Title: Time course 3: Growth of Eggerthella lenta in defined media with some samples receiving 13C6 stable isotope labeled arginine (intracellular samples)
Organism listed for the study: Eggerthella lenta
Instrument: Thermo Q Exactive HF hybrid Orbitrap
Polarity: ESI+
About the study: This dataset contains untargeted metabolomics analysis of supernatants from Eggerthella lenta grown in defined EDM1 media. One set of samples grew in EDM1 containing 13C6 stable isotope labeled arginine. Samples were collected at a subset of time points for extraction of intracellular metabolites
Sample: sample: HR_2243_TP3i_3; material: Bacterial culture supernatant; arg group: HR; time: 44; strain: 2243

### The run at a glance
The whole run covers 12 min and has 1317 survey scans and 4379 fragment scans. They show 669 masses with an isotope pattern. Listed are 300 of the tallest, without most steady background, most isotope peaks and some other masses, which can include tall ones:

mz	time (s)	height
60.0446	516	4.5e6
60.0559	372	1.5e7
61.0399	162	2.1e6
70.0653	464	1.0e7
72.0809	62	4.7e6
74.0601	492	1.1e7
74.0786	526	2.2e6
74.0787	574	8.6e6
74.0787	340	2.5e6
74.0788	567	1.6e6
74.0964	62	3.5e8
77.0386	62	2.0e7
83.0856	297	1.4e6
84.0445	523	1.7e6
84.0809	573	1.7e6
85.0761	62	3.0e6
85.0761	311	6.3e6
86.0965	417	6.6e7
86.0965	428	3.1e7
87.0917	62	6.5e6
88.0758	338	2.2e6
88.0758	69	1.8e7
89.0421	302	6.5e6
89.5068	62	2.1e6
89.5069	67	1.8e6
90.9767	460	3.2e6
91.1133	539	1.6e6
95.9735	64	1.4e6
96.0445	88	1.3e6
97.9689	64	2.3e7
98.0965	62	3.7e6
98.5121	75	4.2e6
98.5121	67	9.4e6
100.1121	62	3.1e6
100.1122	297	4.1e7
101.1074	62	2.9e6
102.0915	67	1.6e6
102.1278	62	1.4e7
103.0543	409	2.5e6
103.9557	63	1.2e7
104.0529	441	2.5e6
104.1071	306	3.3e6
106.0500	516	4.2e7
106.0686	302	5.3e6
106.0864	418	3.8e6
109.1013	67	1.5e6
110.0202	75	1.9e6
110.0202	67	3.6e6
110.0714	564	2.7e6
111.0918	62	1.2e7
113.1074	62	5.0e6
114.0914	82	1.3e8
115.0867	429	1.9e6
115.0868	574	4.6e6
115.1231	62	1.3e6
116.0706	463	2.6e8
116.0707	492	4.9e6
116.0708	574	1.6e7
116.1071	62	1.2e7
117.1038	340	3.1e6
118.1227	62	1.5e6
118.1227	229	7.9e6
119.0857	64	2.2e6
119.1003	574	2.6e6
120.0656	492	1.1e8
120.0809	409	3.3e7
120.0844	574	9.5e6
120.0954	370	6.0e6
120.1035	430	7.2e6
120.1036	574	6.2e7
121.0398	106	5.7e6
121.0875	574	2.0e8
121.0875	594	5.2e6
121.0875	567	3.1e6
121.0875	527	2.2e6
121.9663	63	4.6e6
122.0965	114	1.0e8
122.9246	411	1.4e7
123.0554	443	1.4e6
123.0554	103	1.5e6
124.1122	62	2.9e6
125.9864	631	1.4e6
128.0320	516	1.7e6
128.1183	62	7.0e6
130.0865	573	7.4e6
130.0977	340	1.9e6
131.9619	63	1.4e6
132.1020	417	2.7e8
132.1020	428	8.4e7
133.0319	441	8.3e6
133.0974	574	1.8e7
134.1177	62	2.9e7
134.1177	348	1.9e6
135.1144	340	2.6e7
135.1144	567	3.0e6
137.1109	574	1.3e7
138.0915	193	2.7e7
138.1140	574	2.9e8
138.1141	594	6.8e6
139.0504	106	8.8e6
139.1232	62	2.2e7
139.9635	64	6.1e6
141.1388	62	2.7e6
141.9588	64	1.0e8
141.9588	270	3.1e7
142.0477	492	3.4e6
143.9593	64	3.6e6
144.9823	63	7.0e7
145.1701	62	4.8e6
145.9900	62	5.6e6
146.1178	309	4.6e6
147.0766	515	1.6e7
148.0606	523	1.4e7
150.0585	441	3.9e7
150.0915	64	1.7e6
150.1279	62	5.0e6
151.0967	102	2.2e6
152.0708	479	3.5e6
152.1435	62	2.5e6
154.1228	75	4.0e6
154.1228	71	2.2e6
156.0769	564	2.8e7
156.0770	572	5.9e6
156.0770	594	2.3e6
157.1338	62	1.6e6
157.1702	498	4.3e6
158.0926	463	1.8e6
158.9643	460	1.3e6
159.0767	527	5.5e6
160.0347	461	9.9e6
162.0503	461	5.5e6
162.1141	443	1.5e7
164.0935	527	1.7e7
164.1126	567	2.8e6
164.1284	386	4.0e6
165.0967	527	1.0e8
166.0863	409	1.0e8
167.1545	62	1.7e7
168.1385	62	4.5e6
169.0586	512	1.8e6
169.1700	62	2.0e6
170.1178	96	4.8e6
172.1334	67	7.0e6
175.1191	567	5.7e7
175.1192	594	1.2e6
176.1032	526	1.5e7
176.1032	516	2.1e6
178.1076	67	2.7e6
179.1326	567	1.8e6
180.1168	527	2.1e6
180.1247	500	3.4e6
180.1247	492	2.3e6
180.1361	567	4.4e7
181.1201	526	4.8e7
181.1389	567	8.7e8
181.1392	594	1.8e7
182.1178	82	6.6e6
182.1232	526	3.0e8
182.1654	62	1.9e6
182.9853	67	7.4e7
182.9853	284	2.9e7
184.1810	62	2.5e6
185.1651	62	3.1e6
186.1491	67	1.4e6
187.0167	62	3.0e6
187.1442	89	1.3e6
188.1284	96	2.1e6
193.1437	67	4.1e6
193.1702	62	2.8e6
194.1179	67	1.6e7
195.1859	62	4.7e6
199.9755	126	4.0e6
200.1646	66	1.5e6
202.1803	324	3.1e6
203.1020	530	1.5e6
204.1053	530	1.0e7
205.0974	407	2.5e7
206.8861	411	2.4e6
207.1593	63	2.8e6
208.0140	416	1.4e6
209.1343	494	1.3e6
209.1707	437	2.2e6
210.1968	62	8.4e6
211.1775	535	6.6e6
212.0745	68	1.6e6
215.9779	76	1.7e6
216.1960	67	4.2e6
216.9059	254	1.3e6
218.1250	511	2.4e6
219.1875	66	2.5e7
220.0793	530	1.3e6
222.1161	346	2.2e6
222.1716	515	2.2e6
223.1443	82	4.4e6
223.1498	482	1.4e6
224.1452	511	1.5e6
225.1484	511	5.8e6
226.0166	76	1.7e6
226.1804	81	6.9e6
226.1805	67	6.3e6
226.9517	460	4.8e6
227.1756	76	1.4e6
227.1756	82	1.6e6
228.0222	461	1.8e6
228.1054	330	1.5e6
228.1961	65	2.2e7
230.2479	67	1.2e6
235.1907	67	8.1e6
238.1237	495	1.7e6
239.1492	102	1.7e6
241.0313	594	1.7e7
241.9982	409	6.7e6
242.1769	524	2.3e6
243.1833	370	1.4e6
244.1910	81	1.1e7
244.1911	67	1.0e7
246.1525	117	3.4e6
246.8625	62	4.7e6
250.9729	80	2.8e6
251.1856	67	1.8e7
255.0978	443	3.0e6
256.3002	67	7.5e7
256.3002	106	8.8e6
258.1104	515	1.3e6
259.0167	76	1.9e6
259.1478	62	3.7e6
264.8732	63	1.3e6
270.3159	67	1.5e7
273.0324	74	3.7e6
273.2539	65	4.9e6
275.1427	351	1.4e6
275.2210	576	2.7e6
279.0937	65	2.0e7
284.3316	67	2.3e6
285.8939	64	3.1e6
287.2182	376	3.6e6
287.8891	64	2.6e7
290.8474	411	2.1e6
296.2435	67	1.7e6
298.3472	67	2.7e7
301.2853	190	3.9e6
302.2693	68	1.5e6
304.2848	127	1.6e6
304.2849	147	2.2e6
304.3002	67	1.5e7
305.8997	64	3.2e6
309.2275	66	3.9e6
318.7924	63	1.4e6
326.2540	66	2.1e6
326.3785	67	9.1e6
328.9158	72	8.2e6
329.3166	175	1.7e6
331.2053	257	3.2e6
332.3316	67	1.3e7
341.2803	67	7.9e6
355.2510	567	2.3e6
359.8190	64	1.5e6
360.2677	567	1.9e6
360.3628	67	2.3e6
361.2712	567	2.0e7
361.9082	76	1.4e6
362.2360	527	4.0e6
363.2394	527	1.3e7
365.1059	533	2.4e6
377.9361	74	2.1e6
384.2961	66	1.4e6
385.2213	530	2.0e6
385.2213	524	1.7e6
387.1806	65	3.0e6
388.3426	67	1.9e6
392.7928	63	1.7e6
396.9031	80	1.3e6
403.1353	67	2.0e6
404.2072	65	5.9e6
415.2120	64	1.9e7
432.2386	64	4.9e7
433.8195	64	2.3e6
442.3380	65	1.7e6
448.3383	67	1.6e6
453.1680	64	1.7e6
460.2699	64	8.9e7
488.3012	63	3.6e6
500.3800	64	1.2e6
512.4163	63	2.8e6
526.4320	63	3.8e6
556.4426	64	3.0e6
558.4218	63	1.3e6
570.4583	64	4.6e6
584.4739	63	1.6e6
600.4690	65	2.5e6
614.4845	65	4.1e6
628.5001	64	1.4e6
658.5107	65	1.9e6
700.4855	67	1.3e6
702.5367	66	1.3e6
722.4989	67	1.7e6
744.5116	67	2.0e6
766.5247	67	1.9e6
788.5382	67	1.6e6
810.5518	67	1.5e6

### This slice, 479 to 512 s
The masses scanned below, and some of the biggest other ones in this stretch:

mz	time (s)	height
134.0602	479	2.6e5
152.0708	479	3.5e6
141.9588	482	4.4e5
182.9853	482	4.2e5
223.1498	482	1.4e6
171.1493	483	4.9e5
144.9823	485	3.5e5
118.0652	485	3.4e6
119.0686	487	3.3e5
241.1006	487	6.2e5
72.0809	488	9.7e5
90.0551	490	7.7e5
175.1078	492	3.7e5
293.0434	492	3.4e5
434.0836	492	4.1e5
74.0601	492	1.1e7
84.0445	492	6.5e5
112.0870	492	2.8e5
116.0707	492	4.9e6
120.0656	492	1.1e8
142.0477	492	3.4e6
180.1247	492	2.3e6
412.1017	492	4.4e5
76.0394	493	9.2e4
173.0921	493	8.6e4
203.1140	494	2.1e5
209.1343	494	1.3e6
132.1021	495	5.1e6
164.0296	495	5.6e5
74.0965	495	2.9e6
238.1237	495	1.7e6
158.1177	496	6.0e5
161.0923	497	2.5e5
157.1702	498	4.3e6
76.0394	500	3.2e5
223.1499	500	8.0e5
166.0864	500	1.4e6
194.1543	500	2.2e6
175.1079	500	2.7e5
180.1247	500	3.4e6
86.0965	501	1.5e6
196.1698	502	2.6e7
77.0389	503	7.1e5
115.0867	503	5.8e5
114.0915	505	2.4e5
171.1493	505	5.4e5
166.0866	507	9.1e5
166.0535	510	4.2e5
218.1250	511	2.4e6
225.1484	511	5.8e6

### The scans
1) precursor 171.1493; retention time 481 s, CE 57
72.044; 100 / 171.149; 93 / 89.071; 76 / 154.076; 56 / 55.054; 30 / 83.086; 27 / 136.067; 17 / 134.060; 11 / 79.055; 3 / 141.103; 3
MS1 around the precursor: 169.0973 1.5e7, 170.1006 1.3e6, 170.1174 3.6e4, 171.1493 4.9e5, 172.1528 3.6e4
Tentatively 3-Cyclohexyl-1,1-dimethylurea, CN(C)C(=O)NC1CCCCC1 (C9H18N2O, [M+H]+).
Peak assignments: 55.054 C4H7+ | 72.044 C3H6NO+ (loss of C6H13N) | 83.086 C6H11+ (loss of C3H8N2O) | 89.071 C3H9N2O+ (loss of C6H10) | 171.149 C9H19N2O+ precursor
Candidates for C9H18N2O [M+H]+, with the chance of each: 0.56 3-Cyclohexyl-1,1-dimethylurea, CN(C)C(=O)NC1CCCCC1 | 0.04 N,N,4,4,6-pentamethyl-5,6-dihydro-1,3-oxazin-2-amine, CC1CC(C)(C)N=C(N(C)C)O1 | 0.40 not listed

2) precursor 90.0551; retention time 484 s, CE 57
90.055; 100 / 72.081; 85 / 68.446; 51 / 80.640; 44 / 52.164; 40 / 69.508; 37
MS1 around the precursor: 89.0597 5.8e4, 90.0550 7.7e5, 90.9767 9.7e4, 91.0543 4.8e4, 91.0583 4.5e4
Composition C3H8NO2+; not identified further. This scan alone may not settle the call. Some main peaks are unassigned, so the spectrum may be mixed.

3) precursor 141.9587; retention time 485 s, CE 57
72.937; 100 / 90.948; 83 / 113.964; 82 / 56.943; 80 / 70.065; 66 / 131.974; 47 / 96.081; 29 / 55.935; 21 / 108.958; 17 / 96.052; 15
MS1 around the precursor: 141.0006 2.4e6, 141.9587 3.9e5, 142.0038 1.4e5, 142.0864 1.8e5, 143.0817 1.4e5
Likely inorganic or metal-containing ion.

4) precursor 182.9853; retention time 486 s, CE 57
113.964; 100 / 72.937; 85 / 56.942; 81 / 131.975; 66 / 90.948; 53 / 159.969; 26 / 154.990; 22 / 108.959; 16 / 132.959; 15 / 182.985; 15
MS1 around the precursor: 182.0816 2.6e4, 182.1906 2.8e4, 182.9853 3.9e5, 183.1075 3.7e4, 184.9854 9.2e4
Likely inorganic or metal-containing ion.

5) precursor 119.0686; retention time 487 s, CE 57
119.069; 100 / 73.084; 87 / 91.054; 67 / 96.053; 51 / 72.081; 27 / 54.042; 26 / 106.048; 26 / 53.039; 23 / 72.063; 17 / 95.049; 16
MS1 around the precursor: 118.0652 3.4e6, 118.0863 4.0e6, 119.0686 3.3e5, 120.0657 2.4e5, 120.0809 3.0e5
Composition C8H8N+; not identified further. The selected precursor is its M+1 isotope peak.

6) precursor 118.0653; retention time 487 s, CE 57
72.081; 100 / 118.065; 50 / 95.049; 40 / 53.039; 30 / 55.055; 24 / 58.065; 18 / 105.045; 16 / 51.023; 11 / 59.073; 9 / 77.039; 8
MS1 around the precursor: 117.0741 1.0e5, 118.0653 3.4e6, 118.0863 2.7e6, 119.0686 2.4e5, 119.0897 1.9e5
Composition C8H8N+; not identified further.

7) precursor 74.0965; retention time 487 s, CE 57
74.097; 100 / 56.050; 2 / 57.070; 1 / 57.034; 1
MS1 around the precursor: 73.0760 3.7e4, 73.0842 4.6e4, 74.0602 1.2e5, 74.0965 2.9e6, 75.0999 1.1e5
Best ion formula, uncertain: C4H12N+.

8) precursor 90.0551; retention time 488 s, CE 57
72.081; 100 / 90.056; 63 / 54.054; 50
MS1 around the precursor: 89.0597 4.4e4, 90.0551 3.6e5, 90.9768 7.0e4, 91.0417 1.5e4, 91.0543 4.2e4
Composition C3H8NO2+; not identified further. This scan alone may not settle the call.

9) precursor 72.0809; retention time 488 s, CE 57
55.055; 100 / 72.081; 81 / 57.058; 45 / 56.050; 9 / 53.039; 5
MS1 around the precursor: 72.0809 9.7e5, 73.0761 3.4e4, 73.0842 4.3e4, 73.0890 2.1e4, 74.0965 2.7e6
C4H10N+; most likely C4H9N as [M+H]+. No structure assigned.
Peak assignments: 55.055 C4H7+ (loss of NH3) | 56.050 C3H6N+ (loss of CH4) | 72.081 C4H10N+ precursor
Candidates, with the chance of each: 0.42 Pyrrolidine, C1CCNC1 as [M+H]+ | 0.05 1-amino-2-methylpropan-2-ol, CC(C)(O)CN as [M+H-H2O]+ | 0.53 not listed

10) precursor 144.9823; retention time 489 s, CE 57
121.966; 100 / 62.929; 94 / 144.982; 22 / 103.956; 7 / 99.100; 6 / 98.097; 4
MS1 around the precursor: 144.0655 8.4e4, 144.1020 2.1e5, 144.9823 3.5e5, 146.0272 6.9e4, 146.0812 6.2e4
Likely inorganic or metal-containing ion.

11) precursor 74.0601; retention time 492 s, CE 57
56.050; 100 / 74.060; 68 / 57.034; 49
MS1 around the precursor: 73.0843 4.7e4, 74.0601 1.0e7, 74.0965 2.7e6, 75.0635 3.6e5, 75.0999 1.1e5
C3H8NO+; most likely C3H7NO as [M+H]+. No structure assigned.
Peak assignments: 56.050 C3H6N+ (loss of H2O) | 57.034 C3H5O+ (loss of NH3) | 74.060 C3H8NO+ precursor
Candidates for C3H7NO [M+H]+, with the chance of each: 0.19 Aminoacetone, CC(=O)CN | 0.09 Propanamide, CCC(N)=O | 0.03 2-aminoprop-2-en-1-ol, C=C(N)CO | 0.69 not listed

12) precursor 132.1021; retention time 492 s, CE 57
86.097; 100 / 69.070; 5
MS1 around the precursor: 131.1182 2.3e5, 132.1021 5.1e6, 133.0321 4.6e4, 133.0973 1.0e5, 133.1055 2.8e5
[M+H]+ of C6H13NO2; a weak lead is Isoleucine, CCC(C)C(N)C(=O)O or something close to it. Likely class: Carboxylic acids and derivatives.
Peak assignments: 69.070 C5H9+ (loss of CH5NO2) | 86.097 C5H12N+ (loss of CH2O2)

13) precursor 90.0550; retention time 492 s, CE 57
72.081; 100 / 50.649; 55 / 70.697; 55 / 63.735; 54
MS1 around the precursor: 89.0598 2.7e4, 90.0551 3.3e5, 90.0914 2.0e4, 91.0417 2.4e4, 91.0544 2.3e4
Composition C3H8NO2+; not identified further. This scan alone may not settle the call. Some main peaks are unassigned, so the spectrum may be mixed.

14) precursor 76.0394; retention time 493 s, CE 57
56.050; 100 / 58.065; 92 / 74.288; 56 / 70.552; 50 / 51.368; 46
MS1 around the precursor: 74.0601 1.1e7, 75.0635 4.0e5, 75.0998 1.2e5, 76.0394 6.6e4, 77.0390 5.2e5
Composition C2H6NO2+; not identified further. This scan alone may not settle the call. Some main peaks are unassigned, so the spectrum may be mixed.

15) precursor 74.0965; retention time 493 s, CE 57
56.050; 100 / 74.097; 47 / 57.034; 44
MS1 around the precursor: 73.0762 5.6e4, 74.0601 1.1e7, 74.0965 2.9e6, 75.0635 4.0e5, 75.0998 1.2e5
Composition C4H12N+; not identified further. This scan alone may not settle the call. Some main peaks are unassigned, so the spectrum may be mixed. The spectrum may be mixed.

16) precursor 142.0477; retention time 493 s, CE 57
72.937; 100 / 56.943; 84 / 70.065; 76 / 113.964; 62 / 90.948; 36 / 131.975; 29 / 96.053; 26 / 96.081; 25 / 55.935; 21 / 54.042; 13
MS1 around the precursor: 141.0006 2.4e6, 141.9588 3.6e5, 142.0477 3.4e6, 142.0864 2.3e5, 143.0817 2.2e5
Best ion formula, uncertain: C4H9NNaO3+. Some main peaks are unassigned, so the spectrum may be mixed.

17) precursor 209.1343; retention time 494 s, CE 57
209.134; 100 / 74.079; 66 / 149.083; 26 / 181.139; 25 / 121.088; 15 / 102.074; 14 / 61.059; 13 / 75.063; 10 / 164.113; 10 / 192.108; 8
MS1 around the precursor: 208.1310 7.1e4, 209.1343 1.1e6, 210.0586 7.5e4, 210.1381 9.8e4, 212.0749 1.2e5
Neutral losses: NH3 to 192.108, CO to 181.139, CH3NO to 164.113. No formula scored well. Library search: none.

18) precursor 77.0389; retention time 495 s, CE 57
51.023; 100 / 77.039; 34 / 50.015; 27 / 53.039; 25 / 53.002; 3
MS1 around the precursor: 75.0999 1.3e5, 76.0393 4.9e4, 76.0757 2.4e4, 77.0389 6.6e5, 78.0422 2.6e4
Composition C6H5+; not identified further. May be an in-source fragment.
Peak assignments: 50.015 C4H2+• | 51.023 C4H3+ (loss of C2H2) | 77.039 C6H5+ precursor

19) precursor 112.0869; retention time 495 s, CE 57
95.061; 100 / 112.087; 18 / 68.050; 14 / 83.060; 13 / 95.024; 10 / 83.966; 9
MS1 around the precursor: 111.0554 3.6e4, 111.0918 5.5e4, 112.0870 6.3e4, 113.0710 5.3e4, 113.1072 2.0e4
Histamine, NCCc1c[nH]cn1; C5H9N3, [M+H]+. No standard was run. Likely class: Organonitrogen compounds.
Peak assignments: 68.050 C4H6N+ (loss of CH4N2) | 83.060 C4H7N2+ (loss of CH3N) | 95.061 C5H7N2+ (loss of NH3) | 112.087 C5H10N3+ precursor
Candidates for C5H9N3 [M+H]+, with the chance of each: 0.96 Histamine, NCCc1c[nH]cn1 | 0.04 not listed

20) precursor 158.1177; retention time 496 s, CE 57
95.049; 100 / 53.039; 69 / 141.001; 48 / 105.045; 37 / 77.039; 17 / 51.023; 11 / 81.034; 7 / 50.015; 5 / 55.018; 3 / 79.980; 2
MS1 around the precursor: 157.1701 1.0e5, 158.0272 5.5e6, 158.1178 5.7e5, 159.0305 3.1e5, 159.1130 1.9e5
Composition C8H16NO2+; not identified further.
Peak assignments: 51.023 C4H3+ | 53.039 C4H5+ | 77.039 C6H5+ | 81.034 C5H5O+ | 95.049 C6H7O+

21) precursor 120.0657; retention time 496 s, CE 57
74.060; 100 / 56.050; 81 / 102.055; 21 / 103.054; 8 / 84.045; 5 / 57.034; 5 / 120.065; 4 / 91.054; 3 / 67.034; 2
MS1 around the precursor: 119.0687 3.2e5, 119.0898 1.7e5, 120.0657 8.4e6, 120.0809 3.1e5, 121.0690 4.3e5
C4H10NO3+; most likely C4H9NO3 as [M+H]+. No structure assigned. Likely class: Carboxylic acids and derivatives.
Peak assignments: 56.050 C3H6N+ (loss of CH2O2 + H2O) | 57.034 C3H5O+ (loss of CH5NO2) | 74.060 C3H8NO+ (loss of CH2O2) | 84.045 C4H6NO+ (loss of 2 H2O) | 102.055 C4H8NO2+ (loss of H2O) | 120.065 C4H10NO3+ precursor
Candidates for C4H9NO3 [M+H]+, with the chance of each: 0.16 threonine, CC(O)C(N)C(=O)O | 0.84 not listed

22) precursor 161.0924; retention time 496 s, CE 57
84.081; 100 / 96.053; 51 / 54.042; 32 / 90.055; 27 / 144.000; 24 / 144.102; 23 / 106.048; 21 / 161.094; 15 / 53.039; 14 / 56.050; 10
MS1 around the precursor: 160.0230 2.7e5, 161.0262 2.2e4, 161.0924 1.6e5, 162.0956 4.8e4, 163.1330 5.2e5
Low-mass fragments fit 90.055 C3H8NO2+, 84.081 C5H10N+, 56.050 C3H6N+, 53.039 C4H5+. No formula scored well. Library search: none.

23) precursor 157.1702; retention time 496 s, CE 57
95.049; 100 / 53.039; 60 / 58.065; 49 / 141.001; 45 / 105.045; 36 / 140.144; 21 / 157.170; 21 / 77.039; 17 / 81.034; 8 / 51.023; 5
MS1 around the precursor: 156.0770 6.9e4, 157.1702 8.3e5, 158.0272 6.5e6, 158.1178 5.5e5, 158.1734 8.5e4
C9H21N2+; most likely C9H20N2 as [M+H]+. No structure assigned. Some main peaks are unassigned, so the spectrum may be mixed.

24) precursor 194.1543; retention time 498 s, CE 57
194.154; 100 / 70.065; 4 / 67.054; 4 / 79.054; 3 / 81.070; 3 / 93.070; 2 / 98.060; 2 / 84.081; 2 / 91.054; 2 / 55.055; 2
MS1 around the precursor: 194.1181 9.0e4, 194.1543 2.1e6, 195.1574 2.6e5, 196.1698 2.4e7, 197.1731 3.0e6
C12H20NO+; most likely C12H19NO as [M+H]+. No structure assigned.
Peak assignments: 55.055 C4H7+ | 67.054 C5H7+ | 70.065 C4H8N+ | 79.054 C6H7+ | 81.070 C6H9+ | 84.081 C5H10N+ | 91.054 C7H7+ | 93.070 C7H9+ | 98.060 C5H8NO+ (loss of C7H12) | 194.154 C12H20NO+ precursor
Candidates for C12H19NO [M+H]+, with the chance of each: 0.15 1-azatricyclo[7.3.1.05,13]tridecan-2-one, O=C1CCC2CCCC3CCCN1C32 | 0.06 4-methyl-9-azatricyclo[7.3.0.03,5]dodecan-8-one, CC1C2CCC(=O)N3CCCC3CC12 | 0.05 C=CCC1CCCC(=O)N2CCCC12 | 0.74 not listed

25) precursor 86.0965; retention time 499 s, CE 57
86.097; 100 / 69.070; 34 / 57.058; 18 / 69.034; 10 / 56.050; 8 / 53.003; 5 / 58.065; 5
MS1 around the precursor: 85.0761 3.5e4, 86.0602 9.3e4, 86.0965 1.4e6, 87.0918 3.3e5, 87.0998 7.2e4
Composition C5H12N+; not identified further.
Peak assignments: 56.050 C3H6N+ (loss of C2H6) | 58.065 C3H8N+ (loss of C2H4) | 69.070 C5H9+ (loss of NH3) | 86.097 C5H12N+ precursor

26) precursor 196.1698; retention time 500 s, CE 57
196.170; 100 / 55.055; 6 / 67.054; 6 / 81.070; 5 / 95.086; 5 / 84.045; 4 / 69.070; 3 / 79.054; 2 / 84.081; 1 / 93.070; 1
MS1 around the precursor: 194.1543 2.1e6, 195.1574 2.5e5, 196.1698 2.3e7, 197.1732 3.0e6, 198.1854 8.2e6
C12H22NO+; most likely C12H21NO as [M+H]+. No structure assigned.
Peak assignments: 55.055 C4H7+ | 67.054 C5H7+ | 69.070 C5H9+ | 79.054 C6H7+ | 81.070 C6H9+ | 84.045 C4H6NO+ | 84.081 C5H10N+ | 93.070 C7H9+ | 95.086 C7H11+ | 196.170 C12H22NO+ precursor
Candidates for C12H21NO [M+H]+, with the chance of each: 0.16 5-[(E)-oct-1-enyl]pyrrolidin-2-one, CCCCCCC=CC1CCC(=O)N1 | 0.84 not listed

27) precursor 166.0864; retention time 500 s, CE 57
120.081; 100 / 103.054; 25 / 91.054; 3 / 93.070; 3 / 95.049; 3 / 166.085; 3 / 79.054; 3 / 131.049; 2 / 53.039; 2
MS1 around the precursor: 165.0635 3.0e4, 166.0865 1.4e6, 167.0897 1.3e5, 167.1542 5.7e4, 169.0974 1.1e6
Putatively Phenylalanine (C9H11NO2, [M+H]+): NC(Cc1ccccc1)C(=O)O.
Peak assignments: 53.039 C4H5+ | 79.054 C6H7+ (loss of C3H5NO2) | 91.054 C7H7+ (loss of C2H5NO2) | 93.070 C7H9+ (loss of C2H3NO2) | 95.049 C6H7O+ (loss of C3H5NO) | 103.054 C8H7+ (loss of CH5NO2) | 120.081 C8H10N+ (loss of CH2O2) | 166.085 C9H12NO2+ precursor

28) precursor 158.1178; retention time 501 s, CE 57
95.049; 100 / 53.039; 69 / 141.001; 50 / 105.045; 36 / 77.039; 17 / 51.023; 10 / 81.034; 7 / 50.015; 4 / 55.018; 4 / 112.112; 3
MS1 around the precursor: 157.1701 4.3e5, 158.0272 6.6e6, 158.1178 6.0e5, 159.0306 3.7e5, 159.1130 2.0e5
Composition C8H16NO2+; not identified further.
Peak assignments: 51.023 C4H3+ | 53.039 C4H5+ | 77.039 C6H5+ | 81.034 C5H5O+ | 95.049 C6H7O+

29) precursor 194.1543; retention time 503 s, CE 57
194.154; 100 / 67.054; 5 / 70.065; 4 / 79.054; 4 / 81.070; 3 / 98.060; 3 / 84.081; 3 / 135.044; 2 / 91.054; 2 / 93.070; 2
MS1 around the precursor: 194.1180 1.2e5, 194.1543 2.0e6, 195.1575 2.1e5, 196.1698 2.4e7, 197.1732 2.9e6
C12H20NO+; most likely C12H19NO as [M+H]+. No structure assigned.
Peak assignments: 67.054 C5H7+ | 70.065 C4H8N+ | 79.054 C6H7+ | 81.070 C6H9+ | 84.081 C5H10N+ | 91.054 C7H7+ | 93.070 C7H9+ | 98.060 C5H8NO+ (loss of C7H12) | 194.154 C12H20NO+ precursor
Candidates for C12H19NO [M+H]+, with the chance of each: 0.15 1-azatricyclo[7.3.1.05,13]tridecan-2-one, O=C1CCC2CCCC3CCCN1C32 | 0.06 4-methyl-9-azatricyclo[7.3.0.03,5]dodecan-8-one, CC1C2CCC(=O)N3CCCC3CC12 | 0.05 C=CCC1CCCC(=O)N2CCCC12 | 0.74 not listed

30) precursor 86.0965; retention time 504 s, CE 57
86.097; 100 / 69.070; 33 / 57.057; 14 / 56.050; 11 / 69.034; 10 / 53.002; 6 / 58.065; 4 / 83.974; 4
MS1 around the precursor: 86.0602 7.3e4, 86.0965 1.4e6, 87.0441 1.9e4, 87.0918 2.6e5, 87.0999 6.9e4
C5H12N+; most likely C5H11N as [M+H]+. No structure assigned.
Peak assignments: 56.050 C3H6N+ (loss of C2H6) | 58.065 C3H8N+ (loss of C2H4) | 69.070 C5H9+ (loss of NH3) | 86.097 C5H12N+ precursor
Candidates for C5H11N [M+H]+, with the chance of each: 0.07 pentan-2-imine, CCCC(C)=N | 0.07 Piperidine, C1CCNCC1 | 0.86 not listed

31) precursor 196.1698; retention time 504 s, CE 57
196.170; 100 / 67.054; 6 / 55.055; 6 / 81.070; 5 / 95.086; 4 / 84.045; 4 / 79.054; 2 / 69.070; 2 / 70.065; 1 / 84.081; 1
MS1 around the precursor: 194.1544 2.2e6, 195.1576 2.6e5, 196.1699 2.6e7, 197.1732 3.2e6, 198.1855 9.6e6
Composition C12H22NO+; not identified further.
Peak assignments: 55.055 C4H7+ | 67.054 C5H7+ | 69.070 C5H9+ | 70.065 C4H8N+ | 79.054 C6H7+ | 81.070 C6H9+ | 84.045 C4H6NO+ | 84.081 C5H10N+ | 95.086 C7H11+ | 196.170 C12H22NO+ precursor

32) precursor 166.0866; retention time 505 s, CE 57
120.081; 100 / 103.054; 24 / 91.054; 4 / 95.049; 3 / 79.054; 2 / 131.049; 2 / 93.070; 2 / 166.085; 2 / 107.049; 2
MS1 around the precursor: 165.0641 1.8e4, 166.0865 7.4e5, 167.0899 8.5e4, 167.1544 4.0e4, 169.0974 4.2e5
[M+H]+ of Phenylalanine (C9H11NO2); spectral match. NC(Cc1ccccc1)C(=O)O.
Peak assignments: 79.054 C6H7+ (loss of C3H5NO2) | 91.054 C7H7+ (loss of C2H5NO2) | 93.070 C7H9+ (loss of C2H3NO2) | 103.054 C8H7+ (loss of CH5NO2) | 107.049 C7H7O+ (loss of C2H5NO) | 120.081 C8H10N+ (loss of CH2O2) | 131.049 C9H7O+ (loss of H2O + NH3) | 166.085 C9H12NO2+ precursor

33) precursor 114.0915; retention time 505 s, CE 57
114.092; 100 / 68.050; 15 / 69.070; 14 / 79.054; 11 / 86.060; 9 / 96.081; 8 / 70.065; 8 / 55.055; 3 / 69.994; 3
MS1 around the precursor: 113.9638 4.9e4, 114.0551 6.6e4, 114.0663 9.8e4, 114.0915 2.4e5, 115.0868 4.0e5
Composition C6H12NO+; not identified further.
Peak assignments: 55.055 C4H7+ (loss of C2H5NO) | 68.050 C4H6N+ (loss of C2H6O) | 69.070 C5H9+ (loss of CH3NO) | 70.065 C4H8N+ (loss of C2H4O) | 79.054 C6H7+ (loss of H2O + NH3) | 86.060 C4H8NO+ (loss of C2H4) | 96.081 C6H10N+ (loss of H2O) | 114.092 C6H12NO+ precursor

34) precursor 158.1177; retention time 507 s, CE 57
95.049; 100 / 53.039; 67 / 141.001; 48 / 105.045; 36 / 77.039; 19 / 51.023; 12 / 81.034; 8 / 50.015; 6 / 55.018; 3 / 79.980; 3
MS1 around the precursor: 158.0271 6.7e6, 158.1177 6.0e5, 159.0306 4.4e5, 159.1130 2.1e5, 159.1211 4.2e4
Composition C8H16NO2+; not identified further.
Peak assignments: 51.023 C4H3+ | 53.039 C4H5+ | 77.039 C6H5+ | 81.034 C5H5O+ | 95.049 C6H7O+

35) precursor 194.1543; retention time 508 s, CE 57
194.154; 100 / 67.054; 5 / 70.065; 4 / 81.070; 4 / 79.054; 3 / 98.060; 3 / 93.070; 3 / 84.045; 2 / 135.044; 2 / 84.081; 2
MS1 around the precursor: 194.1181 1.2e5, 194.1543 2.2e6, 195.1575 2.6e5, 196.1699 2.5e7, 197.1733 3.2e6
C12H20NO+; most likely C12H19NO as [M+H]+. No structure assigned.
Peak assignments: 67.054 C5H7+ | 70.065 C4H8N+ | 79.054 C6H7+ | 81.070 C6H9+ | 84.045 C4H6NO+ | 84.081 C5H10N+ | 93.070 C7H9+ | 98.060 C5H8NO+ (loss of C7H12) | 194.154 C12H20NO+ precursor
Candidates for C12H19NO [M+H]+, with the chance of each: 0.15 1-azatricyclo[7.3.1.05,13]tridecan-2-one, O=C1CCC2CCCC3CCCN1C32 | 0.06 4-methyl-9-azatricyclo[7.3.0.03,5]dodecan-8-one, CC1C2CCC(=O)N3CCCC3CC12 | 0.05 C=CCC1CCCC(=O)N2CCCC12 | 0.74 not listed

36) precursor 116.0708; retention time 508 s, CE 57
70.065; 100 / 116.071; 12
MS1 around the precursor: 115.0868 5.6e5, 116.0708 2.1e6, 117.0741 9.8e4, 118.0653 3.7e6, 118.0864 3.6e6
Proline, O=C(O)C1CCCN1; C5H9NO2, [M+H]+. No standard was run. Likely class: Carboxylic acids and derivatives.
Peak assignments: 70.065 C4H8N+ pyrrolinium (proline/pyrrolidine immonium) | 116.071 C5H10NO2+ precursor
Candidates for C5H9NO2 [M+H]+, with the chance of each: 0.92 Proline, O=C(O)C1CCCN1 | 0.08 not listed

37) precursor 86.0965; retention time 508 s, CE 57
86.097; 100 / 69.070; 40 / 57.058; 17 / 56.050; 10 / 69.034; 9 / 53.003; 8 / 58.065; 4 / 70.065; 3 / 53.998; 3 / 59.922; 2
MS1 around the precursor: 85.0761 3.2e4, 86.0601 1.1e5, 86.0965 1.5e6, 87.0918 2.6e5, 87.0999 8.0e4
Composition C5H12N+; not identified further.
Peak assignments: 56.050 C3H6N+ (loss of C2H6) | 58.065 C3H8N+ (loss of C2H4) | 69.070 C5H9+ (loss of NH3) | 70.065 C4H8N+ (loss of CH4) | 86.097 C5H12N+ precursor

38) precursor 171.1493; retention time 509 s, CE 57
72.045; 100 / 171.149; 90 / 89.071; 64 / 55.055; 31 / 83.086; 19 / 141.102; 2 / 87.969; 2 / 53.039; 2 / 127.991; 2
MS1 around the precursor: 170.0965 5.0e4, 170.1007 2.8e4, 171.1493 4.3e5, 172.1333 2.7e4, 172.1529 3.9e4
C9H19N2O+; most likely C9H18N2O as [M+H]+. No structure assigned.
Peak assignments: 55.055 C4H7+ | 72.045 C3H6NO+ (loss of C6H13N) | 83.086 C6H11+ (loss of C3H8N2O) | 89.071 C3H9N2O+ (loss of C6H10) | 171.149 C9H19N2O+ precursor
Candidates for C9H18N2O [M+H]+, with the chance of each: 0.28 3-Cyclohexyl-1,1-dimethylurea, CN(C)C(=O)NC1CCCCC1 | 0.72 not listed

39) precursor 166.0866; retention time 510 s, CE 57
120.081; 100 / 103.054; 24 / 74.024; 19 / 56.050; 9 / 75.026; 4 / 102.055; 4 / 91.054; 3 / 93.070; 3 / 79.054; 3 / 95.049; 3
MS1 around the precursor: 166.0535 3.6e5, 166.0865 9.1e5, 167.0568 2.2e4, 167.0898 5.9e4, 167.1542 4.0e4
Phenylalanine, C9H11NO2, [M+H]+, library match (level 2). SMILES NC(Cc1ccccc1)C(=O)O. Compound class: Carboxylic acids and derivatives.
Peak assignments: 79.054 C6H7+ (loss of C3H5NO2) | 91.054 C7H7+ (loss of C2H5NO2) | 93.070 C7H9+ (loss of C2H3NO2) | 103.054 C8H7+ (loss of CH5NO2) | 120.081 C8H10N+ (loss of CH2O2)

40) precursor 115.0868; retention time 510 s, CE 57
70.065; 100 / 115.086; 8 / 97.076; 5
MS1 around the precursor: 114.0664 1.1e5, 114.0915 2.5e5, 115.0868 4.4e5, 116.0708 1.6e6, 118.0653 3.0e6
Composition C5H11N2O+; not identified further.
Peak assignments: 70.065 C4H8N+ (loss of CH3NO) | 97.076 C5H9N2+ (loss of H2O) | 115.086 C5H11N2O+ precursor
Candidates, with the chance of each: 0.34 3-aminopiperidin-2-one, NC1CCCNC1=O as [M+H]+ | 0.28 Ornithine, NCCCC(N)C(=O)O as [M+H-H2O]+ | 0.07 prolinamide, NC(=O)C1CCCN1 as [M+H]+ | 0.31 not listed

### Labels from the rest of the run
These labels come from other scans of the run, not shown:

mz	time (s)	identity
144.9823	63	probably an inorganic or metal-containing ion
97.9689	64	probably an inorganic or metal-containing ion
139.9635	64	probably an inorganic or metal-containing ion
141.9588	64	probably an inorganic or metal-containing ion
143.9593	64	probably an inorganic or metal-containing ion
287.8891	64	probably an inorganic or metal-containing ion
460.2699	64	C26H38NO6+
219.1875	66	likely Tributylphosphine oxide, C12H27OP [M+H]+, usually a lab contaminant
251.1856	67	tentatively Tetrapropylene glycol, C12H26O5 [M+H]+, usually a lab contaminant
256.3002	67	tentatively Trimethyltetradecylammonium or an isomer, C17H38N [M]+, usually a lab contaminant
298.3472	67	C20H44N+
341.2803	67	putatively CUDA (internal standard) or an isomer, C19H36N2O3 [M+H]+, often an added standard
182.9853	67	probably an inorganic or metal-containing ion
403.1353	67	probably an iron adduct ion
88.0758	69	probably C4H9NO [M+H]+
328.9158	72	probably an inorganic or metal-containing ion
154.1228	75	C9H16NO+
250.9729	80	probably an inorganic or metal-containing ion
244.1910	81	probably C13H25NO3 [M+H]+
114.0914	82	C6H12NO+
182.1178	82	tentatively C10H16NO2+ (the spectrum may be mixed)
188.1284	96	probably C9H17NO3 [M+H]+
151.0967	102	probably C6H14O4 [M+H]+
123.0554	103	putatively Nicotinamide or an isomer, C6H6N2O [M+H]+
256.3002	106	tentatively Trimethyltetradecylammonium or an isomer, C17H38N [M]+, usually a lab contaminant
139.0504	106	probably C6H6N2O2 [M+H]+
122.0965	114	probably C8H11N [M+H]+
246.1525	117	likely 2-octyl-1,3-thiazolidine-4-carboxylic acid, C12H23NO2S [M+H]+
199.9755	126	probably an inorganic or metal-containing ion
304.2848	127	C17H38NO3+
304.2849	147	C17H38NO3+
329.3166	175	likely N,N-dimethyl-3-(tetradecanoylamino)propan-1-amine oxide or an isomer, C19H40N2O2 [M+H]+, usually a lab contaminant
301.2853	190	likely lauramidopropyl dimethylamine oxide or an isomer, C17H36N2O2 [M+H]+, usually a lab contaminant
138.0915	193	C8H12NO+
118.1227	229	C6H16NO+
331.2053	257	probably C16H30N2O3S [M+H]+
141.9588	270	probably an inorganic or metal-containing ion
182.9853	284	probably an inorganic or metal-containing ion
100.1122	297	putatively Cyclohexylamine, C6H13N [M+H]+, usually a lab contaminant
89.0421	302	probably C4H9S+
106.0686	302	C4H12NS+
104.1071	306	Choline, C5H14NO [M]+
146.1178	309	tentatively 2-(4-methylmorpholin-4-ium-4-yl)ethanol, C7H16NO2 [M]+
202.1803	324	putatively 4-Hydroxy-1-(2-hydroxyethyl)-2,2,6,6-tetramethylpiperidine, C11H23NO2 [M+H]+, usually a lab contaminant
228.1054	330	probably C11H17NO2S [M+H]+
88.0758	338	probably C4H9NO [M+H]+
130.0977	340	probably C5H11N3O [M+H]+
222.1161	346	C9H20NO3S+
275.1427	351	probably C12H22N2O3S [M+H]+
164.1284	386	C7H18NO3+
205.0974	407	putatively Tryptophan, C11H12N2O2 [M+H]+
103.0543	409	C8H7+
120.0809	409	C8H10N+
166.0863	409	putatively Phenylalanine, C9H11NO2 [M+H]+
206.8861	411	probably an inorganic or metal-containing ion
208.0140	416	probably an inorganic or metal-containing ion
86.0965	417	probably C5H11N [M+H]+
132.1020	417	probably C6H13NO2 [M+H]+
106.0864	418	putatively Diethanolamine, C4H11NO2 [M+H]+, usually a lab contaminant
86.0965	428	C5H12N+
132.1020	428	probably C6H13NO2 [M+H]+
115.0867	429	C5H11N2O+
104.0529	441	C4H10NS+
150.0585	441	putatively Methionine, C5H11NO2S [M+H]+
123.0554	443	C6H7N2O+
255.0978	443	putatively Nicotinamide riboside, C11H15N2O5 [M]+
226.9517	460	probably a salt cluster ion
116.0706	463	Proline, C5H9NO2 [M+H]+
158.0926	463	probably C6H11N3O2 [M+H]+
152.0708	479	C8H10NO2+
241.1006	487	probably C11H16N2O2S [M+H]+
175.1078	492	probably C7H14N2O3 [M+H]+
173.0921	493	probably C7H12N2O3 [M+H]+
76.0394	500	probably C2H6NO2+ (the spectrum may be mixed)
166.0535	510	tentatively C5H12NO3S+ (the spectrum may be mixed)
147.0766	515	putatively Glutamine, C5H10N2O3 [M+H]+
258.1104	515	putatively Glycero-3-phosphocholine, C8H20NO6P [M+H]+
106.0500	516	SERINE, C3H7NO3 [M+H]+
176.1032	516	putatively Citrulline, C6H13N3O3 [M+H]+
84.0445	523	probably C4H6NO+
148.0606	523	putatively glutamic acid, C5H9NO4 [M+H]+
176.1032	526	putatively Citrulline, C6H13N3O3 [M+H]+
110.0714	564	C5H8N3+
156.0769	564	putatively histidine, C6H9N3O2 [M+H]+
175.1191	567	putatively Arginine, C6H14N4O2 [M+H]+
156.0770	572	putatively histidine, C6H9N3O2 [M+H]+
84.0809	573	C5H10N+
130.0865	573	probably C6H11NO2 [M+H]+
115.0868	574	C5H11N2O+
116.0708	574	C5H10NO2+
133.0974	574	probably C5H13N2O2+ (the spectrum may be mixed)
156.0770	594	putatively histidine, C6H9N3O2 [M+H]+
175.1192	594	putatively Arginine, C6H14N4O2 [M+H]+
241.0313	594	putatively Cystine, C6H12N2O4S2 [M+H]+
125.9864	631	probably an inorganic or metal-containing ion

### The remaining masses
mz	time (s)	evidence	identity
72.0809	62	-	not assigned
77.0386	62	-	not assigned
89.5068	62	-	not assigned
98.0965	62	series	probably a PEG-type polymer or detergent, one of a series 44.026 Da apart in neutral mass
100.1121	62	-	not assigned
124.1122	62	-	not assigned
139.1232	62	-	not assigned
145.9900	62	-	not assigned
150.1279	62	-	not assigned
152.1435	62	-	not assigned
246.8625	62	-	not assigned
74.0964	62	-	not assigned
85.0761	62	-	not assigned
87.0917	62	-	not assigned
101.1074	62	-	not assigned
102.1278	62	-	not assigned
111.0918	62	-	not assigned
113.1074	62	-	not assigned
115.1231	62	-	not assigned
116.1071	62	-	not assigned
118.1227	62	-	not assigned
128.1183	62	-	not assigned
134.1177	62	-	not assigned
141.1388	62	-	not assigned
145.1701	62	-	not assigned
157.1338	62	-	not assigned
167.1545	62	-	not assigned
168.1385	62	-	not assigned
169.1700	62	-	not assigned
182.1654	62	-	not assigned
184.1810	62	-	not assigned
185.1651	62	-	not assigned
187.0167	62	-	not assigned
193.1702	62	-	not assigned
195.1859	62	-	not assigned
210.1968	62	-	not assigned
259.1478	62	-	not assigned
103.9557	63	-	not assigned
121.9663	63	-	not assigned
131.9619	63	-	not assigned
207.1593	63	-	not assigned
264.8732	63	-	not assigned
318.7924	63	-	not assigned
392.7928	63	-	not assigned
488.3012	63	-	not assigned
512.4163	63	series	probably a PEG-type polymer or detergent, one of a series 44.026 Da apart in neutral mass
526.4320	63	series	probably a PEG-type polymer or detergent, one of a series 44.026 Da apart in neutral mass
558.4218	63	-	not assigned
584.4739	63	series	probably a PEG-type polymer or detergent, one of a series 44.026 Da apart in neutral mass
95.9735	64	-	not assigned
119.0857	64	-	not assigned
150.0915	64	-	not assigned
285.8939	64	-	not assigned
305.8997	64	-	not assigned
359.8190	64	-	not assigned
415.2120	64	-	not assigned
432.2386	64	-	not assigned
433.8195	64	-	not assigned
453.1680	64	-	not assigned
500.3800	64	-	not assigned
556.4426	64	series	probably a PEG-type polymer or detergent, one of a series 44.026 Da apart in neutral mass
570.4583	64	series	probably a PEG-type polymer or detergent, one of a series 44.026 Da apart in neutral mass
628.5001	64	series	probably a PEG-type polymer or detergent, one of a series 44.026 Da apart in neutral mass
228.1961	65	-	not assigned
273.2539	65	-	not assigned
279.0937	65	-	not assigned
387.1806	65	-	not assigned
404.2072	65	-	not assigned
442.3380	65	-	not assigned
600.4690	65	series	probably a PEG-type polymer or detergent, one of a series 44.026 Da apart in neutral mass
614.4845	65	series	probably a PEG-type polymer or detergent, one of a series 44.026 Da apart in neutral mass
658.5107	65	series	probably a PEG-type polymer or detergent, one of a series 44.026 Da apart in neutral mass
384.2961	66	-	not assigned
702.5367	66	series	probably a PEG-type polymer or detergent, one of a series 44.026 Da apart in neutral mass
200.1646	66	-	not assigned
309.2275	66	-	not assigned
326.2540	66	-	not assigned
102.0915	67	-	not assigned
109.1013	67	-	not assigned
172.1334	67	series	probably a PEG-type polymer or detergent, one of a series 44.026 Da apart in neutral mass
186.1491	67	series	probably a PEG-type polymer or detergent, one of a series 44.026 Da apart in neutral mass
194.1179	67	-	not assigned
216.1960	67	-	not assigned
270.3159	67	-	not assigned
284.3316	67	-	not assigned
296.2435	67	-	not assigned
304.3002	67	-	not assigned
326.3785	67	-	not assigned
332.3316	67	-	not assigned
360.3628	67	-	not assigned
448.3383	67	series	probably a PEG-type polymer or detergent, one of a series 44.026 Da apart in neutral mass
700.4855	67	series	probably a PEG-type polymer or detergent, one of a series 44.026 Da apart in neutral mass
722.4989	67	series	probably a PEG-type polymer or detergent, one of a series 44.026 Da apart in neutral mass
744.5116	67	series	probably a PEG-type polymer or detergent, one of a series 44.026 Da apart in neutral mass
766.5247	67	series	probably a PEG-type polymer or detergent, one of a series 44.026 Da apart in neutral mass
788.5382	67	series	probably a PEG-type polymer or detergent, one of a series 44.026 Da apart in neutral mass
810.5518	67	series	probably a PEG-type polymer or detergent, one of a series 44.026 Da apart in neutral mass
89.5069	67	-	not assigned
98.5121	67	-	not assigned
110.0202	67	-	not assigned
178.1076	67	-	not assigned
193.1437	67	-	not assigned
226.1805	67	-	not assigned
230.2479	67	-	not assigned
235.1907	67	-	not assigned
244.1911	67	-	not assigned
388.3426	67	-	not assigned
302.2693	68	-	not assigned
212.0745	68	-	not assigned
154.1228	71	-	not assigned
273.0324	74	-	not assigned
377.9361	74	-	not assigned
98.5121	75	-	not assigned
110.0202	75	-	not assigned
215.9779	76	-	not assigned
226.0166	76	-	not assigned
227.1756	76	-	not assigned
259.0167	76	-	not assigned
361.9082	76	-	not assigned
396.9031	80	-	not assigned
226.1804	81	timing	probably [M+H-H2O]+ of the molecule that gives 244.1910 (C13H25NO3)
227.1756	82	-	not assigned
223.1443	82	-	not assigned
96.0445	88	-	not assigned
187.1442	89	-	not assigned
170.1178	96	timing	probably [M+H-H2O]+ of the molecule that gives 188.1284 (C9H17NO3)
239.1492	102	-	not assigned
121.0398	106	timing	probably [M+H-H2O]+ of the molecule that gives 139.0504 (C6H6N2O2)
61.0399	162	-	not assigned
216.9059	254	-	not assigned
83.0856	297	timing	probably [M+H-NH3]+ of the molecule that gives 100.1122 (putatively Cyclohexylamine), usually a lab contaminant
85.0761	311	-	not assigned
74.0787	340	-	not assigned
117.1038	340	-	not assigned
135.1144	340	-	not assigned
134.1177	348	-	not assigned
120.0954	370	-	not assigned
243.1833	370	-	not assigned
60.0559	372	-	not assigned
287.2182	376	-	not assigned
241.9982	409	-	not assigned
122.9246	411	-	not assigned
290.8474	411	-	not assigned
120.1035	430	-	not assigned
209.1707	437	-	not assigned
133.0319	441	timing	probably [M+H-NH3]+ of the molecule that gives 150.0585 (putatively Methionine)
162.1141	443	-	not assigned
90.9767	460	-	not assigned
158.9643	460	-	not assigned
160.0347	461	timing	probably [M+2Na-H]+ of the molecule that gives 116.0706 (Proline)
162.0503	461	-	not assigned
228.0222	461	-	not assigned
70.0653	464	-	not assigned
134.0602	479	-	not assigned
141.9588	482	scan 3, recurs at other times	probably an inorganic or metal-containing ion (perhaps background, or a peak's tail)
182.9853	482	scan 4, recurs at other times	probably an inorganic or metal-containing ion (perhaps background, or a peak's tail)
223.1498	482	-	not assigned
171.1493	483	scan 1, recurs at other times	tentatively 3-Cyclohexyl-1,1-dimethylurea, C9H18N2O [M+H]+ (perhaps background, or a peak's tail)
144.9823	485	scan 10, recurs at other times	probably an inorganic or metal-containing ion (perhaps background, or a peak's tail)
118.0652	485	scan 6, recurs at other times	probably C8H8N+ (perhaps background, or a peak's tail)
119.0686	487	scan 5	perhaps an isotope peak of C8H8N+
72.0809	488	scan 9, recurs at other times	probably C4H9N [M+H]+ (perhaps background, or a peak's tail)
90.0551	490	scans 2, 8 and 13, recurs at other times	probably C3H8NO2+ (the spectrum may be mixed) (perhaps background, or a peak's tail)
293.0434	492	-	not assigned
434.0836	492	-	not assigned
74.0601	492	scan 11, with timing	C3H8NO+, probably an in-source fragment of the molecule that gives 120.0656 (C4H9NO3)
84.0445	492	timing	probably [M+H-2H2O]+ of the molecule that gives 120.0656 (C4H9NO3)
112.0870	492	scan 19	Histamine, C5H9N3 [M+H]+
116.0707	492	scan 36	Proline, C5H9NO2 [M+H]+
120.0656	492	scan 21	probably C4H9NO3 [M+H]+
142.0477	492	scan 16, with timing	probably [M+Na]+ of the molecule that gives 120.0656 (C4H9NO3)
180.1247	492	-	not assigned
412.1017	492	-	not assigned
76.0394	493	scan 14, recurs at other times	probably C2H6NO2+ (the spectrum may be mixed) (perhaps background, or a peak's tail)
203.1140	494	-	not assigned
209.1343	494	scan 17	not assigned
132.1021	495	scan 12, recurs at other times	tentatively Isoleucine or an isomer, C6H13NO2 [M+H]+ (perhaps background, or a peak's tail)
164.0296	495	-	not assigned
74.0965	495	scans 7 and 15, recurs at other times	tentatively C4H12N+ (perhaps background, or a peak's tail)
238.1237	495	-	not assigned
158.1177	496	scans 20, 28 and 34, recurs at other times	C8H16NO2+ (perhaps background, or a peak's tail)
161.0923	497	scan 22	not assigned
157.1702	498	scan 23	probably C9H20N2 [M+H]+ (the spectrum may be mixed)
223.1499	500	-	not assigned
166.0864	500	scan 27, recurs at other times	putatively Phenylalanine, C9H11NO2 [M+H]+ (perhaps background, or a peak's tail)
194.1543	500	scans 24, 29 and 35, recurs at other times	probably C12H19NO [M+H]+ (perhaps background, or a peak's tail)
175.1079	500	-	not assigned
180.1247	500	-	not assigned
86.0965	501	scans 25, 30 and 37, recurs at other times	probably C5H11N [M+H]+ (perhaps background, or a peak's tail)
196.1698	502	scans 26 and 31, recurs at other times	probably C12H21NO [M+H]+ (perhaps background, or a peak's tail)
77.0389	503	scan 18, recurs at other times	C6H5+ (perhaps background, or a peak's tail)
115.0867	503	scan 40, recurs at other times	C5H11N2O+ (perhaps background, or a peak's tail)
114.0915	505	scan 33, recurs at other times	C6H12NO+ (perhaps background, or a peak's tail)
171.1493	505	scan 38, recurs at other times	probably C9H18N2O [M+H]+ (perhaps background, or a peak's tail)
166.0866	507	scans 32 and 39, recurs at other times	putatively Phenylalanine, C9H11NO2 [M+H]+ (perhaps background, or a peak's tail)
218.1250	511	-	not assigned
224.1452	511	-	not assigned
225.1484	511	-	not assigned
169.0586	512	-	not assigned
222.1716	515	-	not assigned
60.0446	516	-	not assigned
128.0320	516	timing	probably [M+Na]+ of the molecule that gives 106.0500 (SERINE)
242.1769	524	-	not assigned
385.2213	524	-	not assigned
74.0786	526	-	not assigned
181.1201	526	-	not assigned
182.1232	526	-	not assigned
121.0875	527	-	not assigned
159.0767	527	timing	probably [M+H-NH3]+ of the molecule that gives 176.1032 (putatively Citrulline)
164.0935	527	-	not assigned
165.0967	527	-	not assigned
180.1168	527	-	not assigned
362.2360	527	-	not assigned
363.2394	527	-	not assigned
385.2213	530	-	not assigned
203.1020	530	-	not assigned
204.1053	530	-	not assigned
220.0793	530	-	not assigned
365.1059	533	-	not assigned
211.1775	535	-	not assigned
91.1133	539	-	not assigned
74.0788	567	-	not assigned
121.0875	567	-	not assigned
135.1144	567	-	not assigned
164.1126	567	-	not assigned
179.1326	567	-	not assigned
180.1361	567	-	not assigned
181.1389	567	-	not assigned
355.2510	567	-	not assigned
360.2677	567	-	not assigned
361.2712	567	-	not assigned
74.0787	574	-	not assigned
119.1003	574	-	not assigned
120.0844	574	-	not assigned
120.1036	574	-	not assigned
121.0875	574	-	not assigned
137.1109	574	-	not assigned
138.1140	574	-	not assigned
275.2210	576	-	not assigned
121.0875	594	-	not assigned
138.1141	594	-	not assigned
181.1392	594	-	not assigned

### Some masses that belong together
- At 81 s, 2 masses probably come from one molecule, C13H25NO3: 244.1910 [M+H]+ and 226.1804 [M+H-H2O]+.
- At 96 s, 2 masses probably come from one molecule, C9H17NO3: 188.1284 [M+H]+ and 170.1178 [M+H-H2O]+.
- At 106 s, 2 masses probably come from one molecule, C6H6N2O2: 139.0504 [M+H]+ and 121.0398 [M+H-H2O]+.
- At 297 s, 2 masses probably come from one molecule, putatively Cyclohexylamine (C6H13N), usually a lab contaminant: 100.1122 [M+H]+ and 83.0856 [M+H-NH3]+.
- At 441 s, 2 masses probably come from one molecule, putatively Methionine (C5H11NO2S): 150.0585 [M+H]+ and 133.0319 [M+H-NH3]+.
- At 463 s, 2 masses probably come from one molecule, Proline (C5H9NO2): 116.0706 [M+H]+ and 160.0347 [M+2Na-H]+.
- At 492 s, 4 masses probably come from one molecule, C4H9NO3: 120.0656 [M+H]+, 142.0477 [M+Na]+, 84.0445 [M+H-2H2O]+ and 74.0601 fragment.
- At 516 s, 2 masses probably come from one molecule, SERINE (C3H7NO3): 106.0500 [M+H]+ and 128.0320 [M+Na]+.
- At 526 s, 2 masses probably come from one molecule, putatively Citrulline (C6H13N3O3): 176.1032 [M+H]+ and 159.0767 [M+H-NH3]+.